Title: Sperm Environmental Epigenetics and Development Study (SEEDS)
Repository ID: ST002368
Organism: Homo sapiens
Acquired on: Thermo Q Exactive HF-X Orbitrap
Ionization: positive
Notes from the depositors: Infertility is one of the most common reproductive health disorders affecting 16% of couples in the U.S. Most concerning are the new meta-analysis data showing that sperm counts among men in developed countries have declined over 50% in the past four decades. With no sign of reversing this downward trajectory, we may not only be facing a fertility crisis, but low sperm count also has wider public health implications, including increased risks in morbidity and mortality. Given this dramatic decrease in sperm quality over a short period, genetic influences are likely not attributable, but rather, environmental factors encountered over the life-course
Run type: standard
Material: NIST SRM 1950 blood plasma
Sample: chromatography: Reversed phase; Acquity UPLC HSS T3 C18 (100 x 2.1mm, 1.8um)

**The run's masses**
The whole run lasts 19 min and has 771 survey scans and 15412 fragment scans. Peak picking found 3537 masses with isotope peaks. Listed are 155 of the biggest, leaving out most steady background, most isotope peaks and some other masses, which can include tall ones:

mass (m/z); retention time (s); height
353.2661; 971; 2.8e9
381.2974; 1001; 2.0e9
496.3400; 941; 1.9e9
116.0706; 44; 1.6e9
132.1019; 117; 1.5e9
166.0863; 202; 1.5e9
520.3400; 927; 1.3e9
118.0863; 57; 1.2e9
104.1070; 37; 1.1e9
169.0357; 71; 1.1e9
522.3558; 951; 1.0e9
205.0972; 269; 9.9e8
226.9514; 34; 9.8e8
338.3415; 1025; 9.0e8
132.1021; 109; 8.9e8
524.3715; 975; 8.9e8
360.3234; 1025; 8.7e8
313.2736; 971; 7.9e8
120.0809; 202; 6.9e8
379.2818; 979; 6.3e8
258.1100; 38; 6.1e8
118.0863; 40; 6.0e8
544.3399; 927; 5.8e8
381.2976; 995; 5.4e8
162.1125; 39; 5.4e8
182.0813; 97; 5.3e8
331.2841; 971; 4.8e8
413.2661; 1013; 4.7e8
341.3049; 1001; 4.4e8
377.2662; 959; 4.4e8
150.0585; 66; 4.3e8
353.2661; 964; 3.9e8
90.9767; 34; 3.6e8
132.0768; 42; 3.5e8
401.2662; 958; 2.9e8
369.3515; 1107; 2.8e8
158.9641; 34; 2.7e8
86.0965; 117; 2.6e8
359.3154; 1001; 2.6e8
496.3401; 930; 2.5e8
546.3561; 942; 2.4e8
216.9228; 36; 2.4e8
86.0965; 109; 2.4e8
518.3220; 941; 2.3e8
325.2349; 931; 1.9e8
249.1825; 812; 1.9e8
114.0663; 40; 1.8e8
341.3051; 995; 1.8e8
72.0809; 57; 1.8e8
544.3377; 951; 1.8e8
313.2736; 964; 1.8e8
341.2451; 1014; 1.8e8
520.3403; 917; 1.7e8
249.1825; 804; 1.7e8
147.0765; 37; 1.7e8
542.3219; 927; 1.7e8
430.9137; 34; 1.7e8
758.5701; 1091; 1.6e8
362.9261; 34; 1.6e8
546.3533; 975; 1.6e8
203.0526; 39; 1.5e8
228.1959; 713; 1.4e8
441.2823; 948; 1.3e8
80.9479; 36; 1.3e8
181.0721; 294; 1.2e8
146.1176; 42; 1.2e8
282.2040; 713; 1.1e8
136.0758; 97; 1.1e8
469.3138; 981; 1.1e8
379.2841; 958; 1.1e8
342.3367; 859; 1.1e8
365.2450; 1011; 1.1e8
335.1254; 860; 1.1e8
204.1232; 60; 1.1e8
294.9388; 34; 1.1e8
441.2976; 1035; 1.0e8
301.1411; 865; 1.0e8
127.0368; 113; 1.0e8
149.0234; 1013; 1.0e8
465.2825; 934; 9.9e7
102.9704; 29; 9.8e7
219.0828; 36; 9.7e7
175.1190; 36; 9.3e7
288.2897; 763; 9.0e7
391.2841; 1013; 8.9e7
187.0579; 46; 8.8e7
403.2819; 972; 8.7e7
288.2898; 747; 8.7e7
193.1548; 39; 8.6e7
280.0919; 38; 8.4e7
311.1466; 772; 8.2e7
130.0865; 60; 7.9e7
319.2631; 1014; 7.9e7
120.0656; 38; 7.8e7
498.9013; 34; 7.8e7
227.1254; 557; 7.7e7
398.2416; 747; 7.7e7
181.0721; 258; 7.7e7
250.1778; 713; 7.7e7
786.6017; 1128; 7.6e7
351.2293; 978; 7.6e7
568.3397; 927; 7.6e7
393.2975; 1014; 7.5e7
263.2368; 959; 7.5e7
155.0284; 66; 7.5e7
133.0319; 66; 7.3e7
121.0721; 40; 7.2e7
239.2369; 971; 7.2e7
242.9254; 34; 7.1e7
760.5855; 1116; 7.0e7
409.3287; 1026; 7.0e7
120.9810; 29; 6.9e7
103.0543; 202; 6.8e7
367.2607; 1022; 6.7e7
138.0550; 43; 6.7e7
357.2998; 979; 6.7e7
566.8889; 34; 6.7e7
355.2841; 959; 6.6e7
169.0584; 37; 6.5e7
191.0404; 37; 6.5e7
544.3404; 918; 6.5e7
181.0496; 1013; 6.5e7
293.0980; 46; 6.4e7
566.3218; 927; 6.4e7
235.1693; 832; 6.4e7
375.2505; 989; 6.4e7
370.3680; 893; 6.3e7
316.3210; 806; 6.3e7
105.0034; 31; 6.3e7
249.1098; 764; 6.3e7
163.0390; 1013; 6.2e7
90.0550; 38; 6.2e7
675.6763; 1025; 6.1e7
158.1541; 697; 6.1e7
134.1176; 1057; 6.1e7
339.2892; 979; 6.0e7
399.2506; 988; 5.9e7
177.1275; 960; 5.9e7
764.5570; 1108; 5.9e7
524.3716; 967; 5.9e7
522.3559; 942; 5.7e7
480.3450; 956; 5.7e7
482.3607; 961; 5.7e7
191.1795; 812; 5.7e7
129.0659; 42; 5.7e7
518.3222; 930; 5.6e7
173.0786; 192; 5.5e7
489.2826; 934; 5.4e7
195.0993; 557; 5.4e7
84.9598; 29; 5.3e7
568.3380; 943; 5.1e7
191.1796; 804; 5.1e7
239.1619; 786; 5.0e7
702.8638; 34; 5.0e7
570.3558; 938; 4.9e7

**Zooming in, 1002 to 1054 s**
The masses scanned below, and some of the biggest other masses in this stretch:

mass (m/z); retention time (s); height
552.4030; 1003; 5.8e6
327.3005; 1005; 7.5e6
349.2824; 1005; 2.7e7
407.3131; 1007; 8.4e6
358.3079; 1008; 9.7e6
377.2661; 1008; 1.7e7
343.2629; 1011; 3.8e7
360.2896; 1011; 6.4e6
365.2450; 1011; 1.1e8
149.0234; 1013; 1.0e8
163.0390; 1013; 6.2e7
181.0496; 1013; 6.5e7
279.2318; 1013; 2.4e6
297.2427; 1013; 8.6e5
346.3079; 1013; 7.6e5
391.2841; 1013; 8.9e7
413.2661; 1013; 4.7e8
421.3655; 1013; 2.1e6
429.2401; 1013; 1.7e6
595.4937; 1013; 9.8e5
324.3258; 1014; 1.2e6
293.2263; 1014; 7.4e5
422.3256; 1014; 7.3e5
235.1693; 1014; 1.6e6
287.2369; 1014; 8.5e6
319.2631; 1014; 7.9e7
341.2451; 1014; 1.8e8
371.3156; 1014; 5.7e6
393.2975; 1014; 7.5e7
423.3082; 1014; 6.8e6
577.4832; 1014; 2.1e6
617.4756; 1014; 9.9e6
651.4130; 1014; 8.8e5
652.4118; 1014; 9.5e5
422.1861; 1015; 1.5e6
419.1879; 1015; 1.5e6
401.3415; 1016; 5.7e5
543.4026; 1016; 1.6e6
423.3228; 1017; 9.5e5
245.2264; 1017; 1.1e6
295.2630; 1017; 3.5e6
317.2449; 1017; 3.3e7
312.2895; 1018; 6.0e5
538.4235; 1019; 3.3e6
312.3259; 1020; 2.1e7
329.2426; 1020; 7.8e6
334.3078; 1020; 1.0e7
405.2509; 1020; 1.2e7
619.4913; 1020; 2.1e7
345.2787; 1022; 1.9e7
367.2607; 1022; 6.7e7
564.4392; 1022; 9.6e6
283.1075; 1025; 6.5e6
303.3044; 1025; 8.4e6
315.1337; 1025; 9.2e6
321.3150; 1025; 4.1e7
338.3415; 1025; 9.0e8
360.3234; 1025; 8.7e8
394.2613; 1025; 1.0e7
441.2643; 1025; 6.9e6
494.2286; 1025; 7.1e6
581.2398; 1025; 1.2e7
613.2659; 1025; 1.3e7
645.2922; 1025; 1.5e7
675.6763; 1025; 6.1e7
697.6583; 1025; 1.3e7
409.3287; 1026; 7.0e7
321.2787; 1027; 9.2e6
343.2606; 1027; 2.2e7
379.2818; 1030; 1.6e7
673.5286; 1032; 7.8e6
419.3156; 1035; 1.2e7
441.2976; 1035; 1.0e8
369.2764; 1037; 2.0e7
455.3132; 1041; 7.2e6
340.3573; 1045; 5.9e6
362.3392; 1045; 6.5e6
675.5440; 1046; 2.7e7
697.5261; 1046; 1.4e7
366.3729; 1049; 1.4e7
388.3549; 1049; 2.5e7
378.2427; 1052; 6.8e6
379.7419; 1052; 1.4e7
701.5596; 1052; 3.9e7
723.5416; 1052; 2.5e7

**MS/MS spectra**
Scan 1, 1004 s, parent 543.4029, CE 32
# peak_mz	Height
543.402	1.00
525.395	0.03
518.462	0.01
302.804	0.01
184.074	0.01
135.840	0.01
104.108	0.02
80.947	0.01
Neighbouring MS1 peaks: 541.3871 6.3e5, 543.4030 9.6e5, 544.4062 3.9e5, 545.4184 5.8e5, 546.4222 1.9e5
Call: Ion formula probably C32H56NaO5+. This ion alone may not settle the call.

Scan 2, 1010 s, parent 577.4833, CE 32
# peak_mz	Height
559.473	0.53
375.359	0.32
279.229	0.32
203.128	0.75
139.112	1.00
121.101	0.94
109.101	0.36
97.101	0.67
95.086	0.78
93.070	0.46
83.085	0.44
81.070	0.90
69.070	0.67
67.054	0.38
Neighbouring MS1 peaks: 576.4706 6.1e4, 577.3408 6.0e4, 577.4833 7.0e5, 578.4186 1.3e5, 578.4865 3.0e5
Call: Formula only (level 4): C36H64O5, [M+H]+.
Peaks:
  67.054 C5H7+
  69.070 C5H9+
  81.070 C6H9+
  83.085 C6H11+
  93.070 C7H9+
  95.086 C7H11+
  97.101 C7H13+
  109.101 C8H13+
  121.101 C9H13+
  139.112 C9H15O+
  203.128 C10H19O4+
  559.473 C36H63O4+ loss of H2O

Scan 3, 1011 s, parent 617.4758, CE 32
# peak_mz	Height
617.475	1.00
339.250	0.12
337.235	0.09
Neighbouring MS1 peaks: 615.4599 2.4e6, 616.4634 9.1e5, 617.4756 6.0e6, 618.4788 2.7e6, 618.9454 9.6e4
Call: Ion formula probably C36H66NaO6+.
Peaks:
  337.235 C18H34NaO4+
  339.250 C18H36NaO4+
  617.475 precursor

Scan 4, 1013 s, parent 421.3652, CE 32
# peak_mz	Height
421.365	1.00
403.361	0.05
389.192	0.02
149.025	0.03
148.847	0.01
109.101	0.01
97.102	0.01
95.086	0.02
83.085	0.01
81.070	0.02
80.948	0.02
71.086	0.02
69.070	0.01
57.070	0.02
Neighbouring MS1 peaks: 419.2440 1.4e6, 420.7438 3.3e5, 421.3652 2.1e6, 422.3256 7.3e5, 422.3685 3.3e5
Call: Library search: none. Formula: undetermined. Small ions: 109.101 C8H13+, 97.102 C7H13+, 95.086 C7H11+, 83.085 C6H11+, 81.070 C6H9+, 71.086 C5H11+, 69.070 C5H9+, 57.070 C4H9+.

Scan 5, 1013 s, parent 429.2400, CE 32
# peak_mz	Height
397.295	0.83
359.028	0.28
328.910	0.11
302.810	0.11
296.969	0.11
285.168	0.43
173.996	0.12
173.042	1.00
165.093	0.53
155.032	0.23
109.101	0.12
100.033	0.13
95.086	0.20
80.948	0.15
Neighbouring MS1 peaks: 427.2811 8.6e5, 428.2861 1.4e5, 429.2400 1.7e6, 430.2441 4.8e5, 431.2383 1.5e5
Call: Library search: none. Formula: undetermined. Small ions: 109.101 C8H13+, 95.086 C7H11+.

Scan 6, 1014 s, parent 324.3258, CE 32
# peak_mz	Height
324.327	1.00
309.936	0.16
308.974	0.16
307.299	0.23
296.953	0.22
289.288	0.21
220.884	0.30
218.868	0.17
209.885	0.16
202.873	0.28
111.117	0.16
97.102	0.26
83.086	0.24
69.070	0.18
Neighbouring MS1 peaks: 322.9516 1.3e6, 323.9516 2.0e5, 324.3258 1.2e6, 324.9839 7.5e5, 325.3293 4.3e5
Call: Ion formula probably C21H42NO+.
Peaks:
  69.070 C5H9+
  83.086 C6H11+
  97.102 C7H13+
  111.117 C8H15+
  307.299 C21H39O+ loss of NH3
  324.327 precursor

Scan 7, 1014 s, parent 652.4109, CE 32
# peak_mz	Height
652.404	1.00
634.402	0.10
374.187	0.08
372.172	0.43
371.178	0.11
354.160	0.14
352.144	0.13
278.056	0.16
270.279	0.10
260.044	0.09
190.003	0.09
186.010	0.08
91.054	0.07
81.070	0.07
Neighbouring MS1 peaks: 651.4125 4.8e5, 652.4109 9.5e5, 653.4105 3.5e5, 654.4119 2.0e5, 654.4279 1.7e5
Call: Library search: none. Formula: undetermined. Mass differences fit H2O to 634.402. Small ions: 91.054 C7H7+, 81.070 C6H9+.

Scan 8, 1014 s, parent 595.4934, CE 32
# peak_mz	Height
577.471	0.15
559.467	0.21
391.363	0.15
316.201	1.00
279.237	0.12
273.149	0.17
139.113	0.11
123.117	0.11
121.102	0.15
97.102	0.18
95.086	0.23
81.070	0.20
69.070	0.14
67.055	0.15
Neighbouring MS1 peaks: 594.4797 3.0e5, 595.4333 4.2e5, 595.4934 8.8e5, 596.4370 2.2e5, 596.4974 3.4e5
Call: Ion formula probably C36H67O6+. This ion alone may not settle the call.

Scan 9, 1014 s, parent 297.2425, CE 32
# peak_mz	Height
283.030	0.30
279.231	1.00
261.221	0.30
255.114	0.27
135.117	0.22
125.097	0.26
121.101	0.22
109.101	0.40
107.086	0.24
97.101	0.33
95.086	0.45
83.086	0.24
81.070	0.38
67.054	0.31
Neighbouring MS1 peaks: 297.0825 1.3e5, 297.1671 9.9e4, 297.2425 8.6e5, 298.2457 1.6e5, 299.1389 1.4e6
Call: Tentatively the lipid FA 18:2;O (C18H32O3, [M+H]+).
Peaks:
  67.054 C5H7+
  81.070 C6H9+
  83.086 C6H11+
  95.086 C7H11+
  97.101 C7H13+
  107.086 C8H11+
  109.101 C8H13+
  121.101 C9H13+
  135.117 C10H15+
  261.221 C18H29O+ loss of 2 H2O
  279.231 C18H31O2+ loss of H2O

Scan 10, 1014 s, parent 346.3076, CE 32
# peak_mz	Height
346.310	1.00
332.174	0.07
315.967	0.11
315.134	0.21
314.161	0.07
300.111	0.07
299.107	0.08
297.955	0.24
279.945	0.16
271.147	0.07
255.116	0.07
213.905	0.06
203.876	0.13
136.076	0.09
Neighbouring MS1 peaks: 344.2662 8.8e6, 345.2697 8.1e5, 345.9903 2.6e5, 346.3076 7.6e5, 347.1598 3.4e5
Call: Ion formula probably C21H41NNaO+. This ion alone may not settle the call.

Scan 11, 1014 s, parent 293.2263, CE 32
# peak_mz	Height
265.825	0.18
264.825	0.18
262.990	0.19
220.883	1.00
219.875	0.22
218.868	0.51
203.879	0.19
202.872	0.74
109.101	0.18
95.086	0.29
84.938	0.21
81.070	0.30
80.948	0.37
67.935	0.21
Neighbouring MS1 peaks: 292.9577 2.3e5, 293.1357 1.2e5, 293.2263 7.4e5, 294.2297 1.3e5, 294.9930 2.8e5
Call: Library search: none. Formula: undetermined. Small ions: 109.101 C8H13+, 95.086 C7H11+, 81.070 C6H9+.

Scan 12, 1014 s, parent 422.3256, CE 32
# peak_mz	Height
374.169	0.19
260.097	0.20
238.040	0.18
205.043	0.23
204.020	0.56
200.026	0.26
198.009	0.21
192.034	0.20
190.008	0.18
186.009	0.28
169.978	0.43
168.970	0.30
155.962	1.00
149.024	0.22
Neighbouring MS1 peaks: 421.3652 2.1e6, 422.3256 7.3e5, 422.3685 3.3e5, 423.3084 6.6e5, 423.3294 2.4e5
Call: The ion is C25H44NO4+. A better scan would help confirm this. Much of the strong signal is not assigned to this ion.

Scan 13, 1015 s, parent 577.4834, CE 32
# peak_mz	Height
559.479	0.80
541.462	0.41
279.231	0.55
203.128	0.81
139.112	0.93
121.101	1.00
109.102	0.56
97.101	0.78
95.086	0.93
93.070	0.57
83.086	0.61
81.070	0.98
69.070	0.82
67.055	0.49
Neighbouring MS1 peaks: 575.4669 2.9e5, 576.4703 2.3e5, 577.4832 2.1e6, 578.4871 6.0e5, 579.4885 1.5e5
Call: Elutes with scan 8, and the two masses fit one molecule, C36H66O6, as [M+H]+ there and [M+H-H2O]+ here. Tentatively the lipid FA 36:3;O4 (C36H66O6, [M+H-H2O]+).
Peaks:
  67.055 C5H7+
  69.070 C5H9+
  81.070 C6H9+
  83.086 C6H11+
  93.070 C7H9+
  95.086 C7H11+
  97.101 C7H13+
  109.102 C8H13+
  121.101 C9H13+
  139.112 C9H15O+
  203.128 C10H19O4+
  541.462 C36H61O3+ loss of 2 H2O

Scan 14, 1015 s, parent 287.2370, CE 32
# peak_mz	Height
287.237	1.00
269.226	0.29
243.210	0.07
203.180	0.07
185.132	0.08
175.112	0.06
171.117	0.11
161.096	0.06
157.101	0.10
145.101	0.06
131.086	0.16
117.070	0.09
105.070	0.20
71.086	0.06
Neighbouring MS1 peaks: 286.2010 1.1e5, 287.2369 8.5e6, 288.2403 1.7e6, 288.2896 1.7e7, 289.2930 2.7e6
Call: The ion is C20H31O+.
Peaks:
  71.086 C5H11+
  105.070 C8H9+
  117.070 C9H9+
  131.086 C10H11+
  145.101 C11H13+
  157.101 C12H13+
  161.096 C11H13O+
  171.117 C13H15+
  175.112 C12H15O+
  185.132 C14H17+
  203.180 C15H23+ loss of C5H8O
  269.226 C20H29+ loss of H2O
  287.237 precursor

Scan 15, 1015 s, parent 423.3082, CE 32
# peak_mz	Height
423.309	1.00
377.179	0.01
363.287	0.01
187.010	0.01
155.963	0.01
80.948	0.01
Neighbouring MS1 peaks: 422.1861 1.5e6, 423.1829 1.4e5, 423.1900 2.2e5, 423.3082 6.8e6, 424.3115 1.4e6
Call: Ion formula probably C23H44NaO5+. This ion alone may not settle the call.

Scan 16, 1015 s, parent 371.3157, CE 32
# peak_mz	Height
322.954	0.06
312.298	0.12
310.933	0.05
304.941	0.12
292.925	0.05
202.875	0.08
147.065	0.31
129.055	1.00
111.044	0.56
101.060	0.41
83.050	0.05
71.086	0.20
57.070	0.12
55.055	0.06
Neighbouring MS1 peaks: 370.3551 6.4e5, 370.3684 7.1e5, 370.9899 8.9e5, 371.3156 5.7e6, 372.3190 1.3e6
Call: Tentative: Di(2-ethylhexyl) adipate (C22H42O4, [M+H]+), C(CC)(CCCC)COC(=O)CCCCC(=O)OCC(CC)CCCC, or a close isomer.
Peaks:
  55.055 C4H7+
  57.070 C4H9+
  71.086 C5H11+
  83.050 C5H7O+
  101.060 C5H9O2+
  111.044 C6H7O2+
  129.055 C6H9O3+
  147.065 C6H11O4+

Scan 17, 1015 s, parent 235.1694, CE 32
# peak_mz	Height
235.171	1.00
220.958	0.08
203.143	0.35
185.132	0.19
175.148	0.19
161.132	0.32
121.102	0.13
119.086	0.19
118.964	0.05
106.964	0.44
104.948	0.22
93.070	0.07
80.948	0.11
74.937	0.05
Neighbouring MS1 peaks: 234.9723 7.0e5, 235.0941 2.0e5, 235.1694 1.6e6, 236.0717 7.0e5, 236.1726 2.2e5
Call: Likely formula C15H22O2 ([M+H]+, ion C15H23O2+).
Peaks:
  93.070 C7H9+
  119.086 C9H11+
  121.102 C9H13+
  161.132 C12H17+ loss of C3H6O2
  175.148 C13H19+ loss of C2H4O2
  185.132 C14H17+
  203.143 C14H19O+ loss of CH4O
  235.171 precursor
Structure candidates for C15H22O2 [M+H]+, most likely first:
  3,5-Ditert-butyl-4-hydroxybenzaldehyde, CC(C)(C)c1cc(C=O)cc(C(C)(C)C)c1O: 0.07
  3,5-Di-tert-butylsalicylaldehyde, CC(C)(C)c1cc(C=O)c(O)c(C(C)(C)C)c1: 0.03
  something else: 0.90

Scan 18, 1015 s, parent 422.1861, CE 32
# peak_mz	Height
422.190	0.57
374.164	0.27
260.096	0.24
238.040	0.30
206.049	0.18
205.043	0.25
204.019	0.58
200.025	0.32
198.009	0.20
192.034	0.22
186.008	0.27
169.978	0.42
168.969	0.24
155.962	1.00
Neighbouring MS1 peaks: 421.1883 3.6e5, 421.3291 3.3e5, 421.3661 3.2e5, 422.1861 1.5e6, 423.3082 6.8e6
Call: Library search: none. Formula: undetermined.

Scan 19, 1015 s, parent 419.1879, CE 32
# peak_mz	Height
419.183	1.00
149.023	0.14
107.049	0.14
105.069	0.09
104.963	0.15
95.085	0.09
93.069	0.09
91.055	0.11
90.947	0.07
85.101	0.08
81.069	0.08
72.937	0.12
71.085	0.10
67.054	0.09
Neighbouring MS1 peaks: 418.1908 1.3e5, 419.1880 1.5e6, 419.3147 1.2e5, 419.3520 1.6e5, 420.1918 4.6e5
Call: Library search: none. Formula: undetermined. Small ions: 107.049 C7H7O+, 91.055 C7H7+, 85.101 C6H13+, 81.069 C6H9+, 71.085 C5H11+, 67.054 C5H7+.

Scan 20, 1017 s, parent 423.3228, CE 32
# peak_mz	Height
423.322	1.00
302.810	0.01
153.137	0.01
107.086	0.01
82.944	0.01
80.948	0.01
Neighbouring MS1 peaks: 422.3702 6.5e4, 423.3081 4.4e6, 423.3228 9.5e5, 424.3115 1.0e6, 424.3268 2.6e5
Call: The ion is C27H44NaO2+. This ion alone may not settle the call. The spectrum may be mixed.

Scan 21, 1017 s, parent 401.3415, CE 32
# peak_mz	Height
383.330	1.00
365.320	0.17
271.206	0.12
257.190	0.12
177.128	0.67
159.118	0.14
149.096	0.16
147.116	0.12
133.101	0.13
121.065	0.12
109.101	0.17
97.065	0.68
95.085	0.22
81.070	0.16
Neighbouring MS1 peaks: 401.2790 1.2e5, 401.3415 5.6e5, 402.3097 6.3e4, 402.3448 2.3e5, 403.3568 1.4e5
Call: Tentatively 7-alpha-hydroxy-4-cholesten-3-one, CC(C)CCCC(C)C1CCC2C3C(O)CC4=CC(=O)CCC4(C)C3CCC12C (C27H44O2, [M+H]+). Class: Steroids and steroid derivatives.
Peaks:
  81.070 C6H9+
  95.085 C7H11+
  97.065 C6H9O+
  109.101 C8H13+
  121.065 C8H9O+
  133.101 C10H13+
  147.116 C11H15+
  149.096 C10H13O+
  159.118 C12H15+
  177.128 C12H17O+
  257.190 C18H25O+
  271.206 C19H27O+
  365.320 C27H41+ loss of 2 H2O
Structure candidates for C27H44O2 [M+H]+, most likely first:
  7-alpha-hydroxy-4-cholesten-3-one, CC(C)CCCC(C)C1CCC2C3C(O)CC4=CC(=O)CCC4(C)C3CCC12C: 0.52
  CC(C)CCCC(C)C1CC(O)C2C3CC=C4CC(=O)CCC4(C)C3CCC12C: 0.08
  CC(C)CCCC(C)C1CCC2C3CC(O)C4=CC(=O)CCC4(C)C3CCC12C: 0.06
  CC(C)CCCC(C)C1CCC2C3CCC4=CC(=O)CCC4(C)C3C(O)CC12C: 0.05
  CC(C)CCCC(C)C1CCC2C3CCC4=CC(=O)CC(O)C4(C)C3CCC12C: 0.04
  something else: 0.25

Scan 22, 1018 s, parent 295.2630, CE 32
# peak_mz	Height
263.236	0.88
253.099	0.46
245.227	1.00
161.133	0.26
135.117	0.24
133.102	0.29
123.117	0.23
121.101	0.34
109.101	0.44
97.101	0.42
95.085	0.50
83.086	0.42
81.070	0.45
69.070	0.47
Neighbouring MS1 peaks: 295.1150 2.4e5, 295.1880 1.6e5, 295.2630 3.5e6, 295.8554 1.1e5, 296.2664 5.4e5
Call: Tentatively the lipid FA 18:1;O methyl ester (C19H36O3, [M+H-H2O]+).
Peaks:
  69.070 C5H9+
  81.070 C6H9+
  83.086 C6H11+
  95.085 C7H11+
  97.101 C7H13+
  109.101 C8H13+
  121.101 C9H13+
  123.117 C9H15+
  133.102 C10H13+
  135.117 C10H15+
  161.133 C12H17+
  245.227 C18H29+

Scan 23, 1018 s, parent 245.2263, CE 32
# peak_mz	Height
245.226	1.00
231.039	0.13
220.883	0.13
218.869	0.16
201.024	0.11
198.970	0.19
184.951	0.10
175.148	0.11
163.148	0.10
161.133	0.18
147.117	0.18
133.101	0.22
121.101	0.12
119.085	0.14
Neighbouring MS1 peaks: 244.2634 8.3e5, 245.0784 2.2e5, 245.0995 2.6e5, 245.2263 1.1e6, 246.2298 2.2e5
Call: Ion formula probably C18H29+. Possibly formed in the source. The spectrum may be mixed.
Peaks:
  119.085 C9H11+
  121.101 C9H13+
  133.101 C10H13+
  147.117 C11H15+ loss of C7H14
  161.133 C12H17+ loss of C6H12
  163.148 C12H19+ loss of C6H10
  175.148 C13H19+ loss of C5H10
  245.226 precursor

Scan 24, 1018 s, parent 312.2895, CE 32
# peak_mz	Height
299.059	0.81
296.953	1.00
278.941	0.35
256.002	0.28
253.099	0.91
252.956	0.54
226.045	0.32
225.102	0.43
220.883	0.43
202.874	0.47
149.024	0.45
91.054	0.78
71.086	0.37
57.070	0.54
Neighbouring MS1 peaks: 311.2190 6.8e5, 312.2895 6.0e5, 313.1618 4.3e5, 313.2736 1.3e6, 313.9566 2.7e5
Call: The ion is C19H38NO2+. This ion alone may not settle the call.

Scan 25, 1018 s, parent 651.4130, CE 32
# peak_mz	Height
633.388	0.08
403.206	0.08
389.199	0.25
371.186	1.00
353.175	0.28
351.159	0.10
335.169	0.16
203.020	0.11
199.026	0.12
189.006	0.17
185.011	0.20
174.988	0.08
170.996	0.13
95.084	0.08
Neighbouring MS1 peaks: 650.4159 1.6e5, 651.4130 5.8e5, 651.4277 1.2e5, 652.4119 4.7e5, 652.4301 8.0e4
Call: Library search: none. Formula: undetermined.

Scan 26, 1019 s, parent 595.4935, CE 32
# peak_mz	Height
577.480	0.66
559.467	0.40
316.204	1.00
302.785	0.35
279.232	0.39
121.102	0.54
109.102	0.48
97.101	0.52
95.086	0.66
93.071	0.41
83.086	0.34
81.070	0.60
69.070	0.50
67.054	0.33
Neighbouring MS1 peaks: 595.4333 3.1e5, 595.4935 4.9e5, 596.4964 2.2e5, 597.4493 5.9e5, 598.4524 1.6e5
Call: Elutes with scan 13, and together they fit one molecule, C36H66O6, as [M+H-H2O]+ there and [M+H]+ here. The ion is then C36H67O6+.
Peaks:
  67.054 C5H7+
  69.070 C5H9+
  81.070 C6H9+
  83.086 C6H11+
  93.071 C7H9+
  95.086 C7H11+
  97.101 C7H13+
  109.102 C8H13+
  121.102 C9H13+
  279.232 C18H31O2+
  316.204 C20H28O3+•

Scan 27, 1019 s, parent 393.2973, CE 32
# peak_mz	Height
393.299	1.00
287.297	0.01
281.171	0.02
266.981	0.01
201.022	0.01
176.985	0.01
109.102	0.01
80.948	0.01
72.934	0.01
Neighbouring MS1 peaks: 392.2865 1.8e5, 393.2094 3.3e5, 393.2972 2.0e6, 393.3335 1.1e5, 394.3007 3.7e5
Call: Elutes with scan 16, and together they fit one molecule, C22H42O4, as [M+H]+ there and [M+Na]+ here. That would make the ion C22H42NaO4+.

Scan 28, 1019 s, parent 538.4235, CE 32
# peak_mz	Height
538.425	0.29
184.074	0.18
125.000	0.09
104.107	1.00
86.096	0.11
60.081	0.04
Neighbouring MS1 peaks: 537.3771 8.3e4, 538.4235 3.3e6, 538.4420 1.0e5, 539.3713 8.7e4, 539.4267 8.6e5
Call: Likely formula C28H60NO6P ([M+H]+, ion C28H61NO6P+). Class: Glycerophospholipids.
Peaks:
  86.096 C5H12N+
  104.107 C5H14NO+
  125.000 C2H6O4P+
  184.074 C5H15NO4P+
  538.425 precursor

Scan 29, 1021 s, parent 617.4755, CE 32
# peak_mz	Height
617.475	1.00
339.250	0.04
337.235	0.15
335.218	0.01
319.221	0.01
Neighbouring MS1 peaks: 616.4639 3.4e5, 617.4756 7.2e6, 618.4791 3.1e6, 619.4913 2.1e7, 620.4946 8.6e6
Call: Elutes with scan 8, and the two masses fit one molecule, C36H66O6, as [M+H]+ there and [M+Na]+ here. So this ion is probably C36H66NaO6+.
Peaks:
  337.235 C18H34NaO4+
  339.250 C18H36NaO4+
  617.475 precursor

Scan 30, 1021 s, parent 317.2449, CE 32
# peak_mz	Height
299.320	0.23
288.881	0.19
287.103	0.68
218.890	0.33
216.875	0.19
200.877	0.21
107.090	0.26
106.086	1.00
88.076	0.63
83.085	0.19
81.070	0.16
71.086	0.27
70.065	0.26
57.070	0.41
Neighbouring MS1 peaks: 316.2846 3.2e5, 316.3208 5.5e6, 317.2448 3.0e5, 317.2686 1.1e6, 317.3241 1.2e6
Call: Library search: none. Formula: undetermined. Small ions: 106.086 C4H12NO2+, 88.076 C4H10NO+, 83.085 C6H11+, 81.070 C6H9+, 71.086 C5H11+, 70.065 C4H8N+, 57.070 C4H9+. The spectrum may be mixed.

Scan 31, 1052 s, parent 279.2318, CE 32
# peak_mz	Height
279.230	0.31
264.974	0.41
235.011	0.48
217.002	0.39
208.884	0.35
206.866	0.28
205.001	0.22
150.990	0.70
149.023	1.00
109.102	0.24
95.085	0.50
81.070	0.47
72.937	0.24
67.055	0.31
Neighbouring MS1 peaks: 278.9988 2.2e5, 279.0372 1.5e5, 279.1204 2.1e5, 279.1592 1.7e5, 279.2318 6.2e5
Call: This mass peaks at the same time as that of scan 9, and the two masses fit one molecule, C18H32O3, as [M+H]+ there and [M+H-H2O]+ here. The ion is then C18H31O2+.

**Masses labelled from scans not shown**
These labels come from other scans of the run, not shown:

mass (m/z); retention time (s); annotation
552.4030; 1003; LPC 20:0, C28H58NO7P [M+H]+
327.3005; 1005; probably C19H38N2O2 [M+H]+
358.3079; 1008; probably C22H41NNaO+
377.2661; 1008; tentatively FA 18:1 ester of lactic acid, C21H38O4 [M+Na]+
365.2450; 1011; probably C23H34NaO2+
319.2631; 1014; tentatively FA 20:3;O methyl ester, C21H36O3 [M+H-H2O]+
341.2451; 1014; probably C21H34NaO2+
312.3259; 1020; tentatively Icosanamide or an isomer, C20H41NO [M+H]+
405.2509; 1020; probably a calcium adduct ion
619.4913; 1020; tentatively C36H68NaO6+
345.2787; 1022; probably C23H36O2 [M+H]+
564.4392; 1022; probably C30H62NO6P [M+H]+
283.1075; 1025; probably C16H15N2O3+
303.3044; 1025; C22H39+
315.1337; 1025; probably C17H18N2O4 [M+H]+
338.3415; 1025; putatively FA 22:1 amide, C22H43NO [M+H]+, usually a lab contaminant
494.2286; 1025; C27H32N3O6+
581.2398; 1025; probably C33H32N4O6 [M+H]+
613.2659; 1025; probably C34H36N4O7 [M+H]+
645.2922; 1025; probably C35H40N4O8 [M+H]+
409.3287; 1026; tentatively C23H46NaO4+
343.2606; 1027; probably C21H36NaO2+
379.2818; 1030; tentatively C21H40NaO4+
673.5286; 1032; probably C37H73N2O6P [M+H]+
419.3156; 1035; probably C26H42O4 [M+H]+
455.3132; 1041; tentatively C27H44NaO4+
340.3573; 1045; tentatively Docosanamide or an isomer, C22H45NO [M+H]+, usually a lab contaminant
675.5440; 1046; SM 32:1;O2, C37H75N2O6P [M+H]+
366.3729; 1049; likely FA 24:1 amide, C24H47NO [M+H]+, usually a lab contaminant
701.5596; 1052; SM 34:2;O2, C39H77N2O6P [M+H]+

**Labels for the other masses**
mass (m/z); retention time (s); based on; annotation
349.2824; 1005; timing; probably [M+Na]+ of the molecule that gives 327.3005 (C19H38N2O2)
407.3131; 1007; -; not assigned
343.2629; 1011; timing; probably [M+H]+ of the molecule that gives 365.2450 (C23H34O2)
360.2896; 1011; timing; probably [M+NH4]+ of the molecule that gives 365.2450 (C23H34O2)
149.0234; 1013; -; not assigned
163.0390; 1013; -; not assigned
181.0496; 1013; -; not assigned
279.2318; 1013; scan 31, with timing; probably [M+H-H2O]+ of the molecule that gives 297.2427 (tentatively FA 18:2;O)
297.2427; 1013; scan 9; tentatively FA 18:2;O, C18H32O3 [M+H]+
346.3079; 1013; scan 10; tentatively C21H41NNaO+
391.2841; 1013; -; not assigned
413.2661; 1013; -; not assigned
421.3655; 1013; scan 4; not assigned
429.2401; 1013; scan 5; not assigned
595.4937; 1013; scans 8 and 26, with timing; probably [M+H]+ of the molecule that gives 577.4832 (tentatively FA 36:3;O4)
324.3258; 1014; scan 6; tentatively C21H42NO+
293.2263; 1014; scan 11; not assigned
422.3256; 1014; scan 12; probably C25H44NO4+ (the spectrum may be mixed)
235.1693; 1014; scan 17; probably C15H22O2 [M+H]+
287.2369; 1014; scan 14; C20H31O+
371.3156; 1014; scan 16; tentatively Di(2-ethylhexyl) adipate or an isomer, C22H42O4 [M+H]+, usually a lab contaminant
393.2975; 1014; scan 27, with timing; probably [M+Na]+ of the molecule that gives 371.3156 (tentatively Di(2-ethylhexyl) adipate or an isomer), usually a lab contaminant
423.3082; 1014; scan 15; tentatively C23H44NaO5+
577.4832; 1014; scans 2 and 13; tentatively FA 36:3;O4, C36H66O6 [M+H-H2O]+
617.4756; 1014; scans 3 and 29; tentatively C36H66NaO6+
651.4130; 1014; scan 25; not assigned
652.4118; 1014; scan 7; not assigned
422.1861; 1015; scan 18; not assigned
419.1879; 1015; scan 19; not assigned
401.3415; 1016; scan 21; tentatively 7-alpha-hydroxy-4-cholesten-3-one, C27H44O2 [M+H]+
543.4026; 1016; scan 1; tentatively C32H56NaO5+
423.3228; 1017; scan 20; probably C27H44NaO2+ (the spectrum may be mixed)
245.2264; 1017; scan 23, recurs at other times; tentatively C18H29+ (the spectrum may be mixed) (perhaps background, or a peak's tail)
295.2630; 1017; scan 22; tentatively FA 18:1;O methyl ester, C19H36O3 [M+H-H2O]+
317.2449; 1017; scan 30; not assigned
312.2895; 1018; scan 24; probably C19H38NO2+
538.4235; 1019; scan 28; probably C28H60NO6P [M+H]+
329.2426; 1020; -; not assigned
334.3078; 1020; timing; probably [M+Na]+ of the molecule that gives 312.3259 (tentatively Icosanamide or an isomer)
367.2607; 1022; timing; probably [M+Na]+ of the molecule that gives 345.2787 (C23H36O2)
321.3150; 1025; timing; probably [M+H-NH3]+ of the molecule that gives 338.3415 (putatively FA 22:1 amide), usually a lab contaminant
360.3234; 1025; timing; probably [M+Na]+ of the molecule that gives 338.3415 (putatively FA 22:1 amide), usually a lab contaminant
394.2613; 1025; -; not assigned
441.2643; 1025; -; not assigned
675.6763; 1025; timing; probably [2M+H]+ of the molecule that gives 338.3415 (putatively FA 22:1 amide), usually a lab contaminant
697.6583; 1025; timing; probably [2M+Na]+ of the molecule that gives 338.3415 (putatively FA 22:1 amide), usually a lab contaminant
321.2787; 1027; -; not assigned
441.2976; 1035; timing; probably [M+Na]+ of the molecule that gives 419.3156 (C26H42O4)
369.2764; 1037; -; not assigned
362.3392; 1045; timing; probably [M+Na]+ of the molecule that gives 340.3573 (tentatively Docosanamide or an isomer), usually a lab contaminant
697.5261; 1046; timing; probably [M+Na]+ of the molecule that gives 675.5440 (SM 32:1;O2)
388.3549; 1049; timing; probably [M+Na]+ of the molecule that gives 366.3729 (likely FA 24:1 amide), usually a lab contaminant
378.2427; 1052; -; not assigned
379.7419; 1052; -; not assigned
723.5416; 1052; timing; probably [M+Na]+ of the molecule that gives 701.5596 (SM 34:2;O2)

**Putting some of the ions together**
- At 1005 s, 2 masses probably come from one molecule, C19H38N2O2: 327.3005 [M+H]+ and 349.2824 [M+Na]+.
- At 1011 s, 3 masses probably come from one molecule, C23H34O2: 365.2450 [M+Na]+, 343.2629 [M+H]+ and 360.2896 [M+NH4]+.
- At 1013 s, 2 masses probably come from one molecule, tentatively FA 18:2;O (C18H32O3): 297.2427 [M+H]+ and 279.2318 [M+H-H2O]+.
- At 1014 s, 2 masses probably come from one molecule, tentatively Di(2-ethylhexyl) adipate or an isomer (C22H42O4), usually a lab contaminant: 371.3156 [M+H]+ and 393.2975 [M+Na]+.
- At 1014 s, 2 masses probably come from one molecule, tentatively FA 36:3;O4 (C36H66O6): 577.4832 [M+H-H2O]+ and 595.4937 [M+H]+.
- At 1020 s, 2 masses probably come from one molecule, tentatively Icosanamide or an isomer (C20H41NO): 312.3259 [M+H]+ and 334.3078 [M+Na]+.
- At 1022 s, 2 masses probably come from one molecule, C23H36O2: 345.2787 [M+H]+ and 367.2607 [M+Na]+.
- At 1025 s, 5 masses probably come from one molecule, putatively FA 22:1 amide (C22H43NO), usually a lab contaminant: 338.3415 [M+H]+, 360.3234 [M+Na]+, 675.6763 [2M+H]+, 697.6583 [2M+Na]+ and 321.3150 [M+H-NH3]+.
- At 1035 s, 2 masses probably come from one molecule, C26H42O4: 419.3156 [M+H]+ and 441.2976 [M+Na]+.
- At 1045 s, 2 masses probably come from one molecule, tentatively Docosanamide or an isomer (C22H45NO), usually a lab contaminant: 340.3573 [M+H]+ and 362.3392 [M+Na]+.
- At 1046 s, 2 masses probably come from one molecule, SM 32:1;O2 (C37H75N2O6P): 675.5440 [M+H]+ and 697.5261 [M+Na]+.
- At 1049 s, 2 masses probably come from one molecule, likely FA 24:1 amide (C24H47NO), usually a lab contaminant: 366.3729 [M+H]+ and 388.3549 [M+Na]+.
- At 1052 s, 2 masses probably come from one molecule, SM 34:2;O2 (C39H77N2O6P): 701.5596 [M+H]+ and 723.5416 [M+Na]+.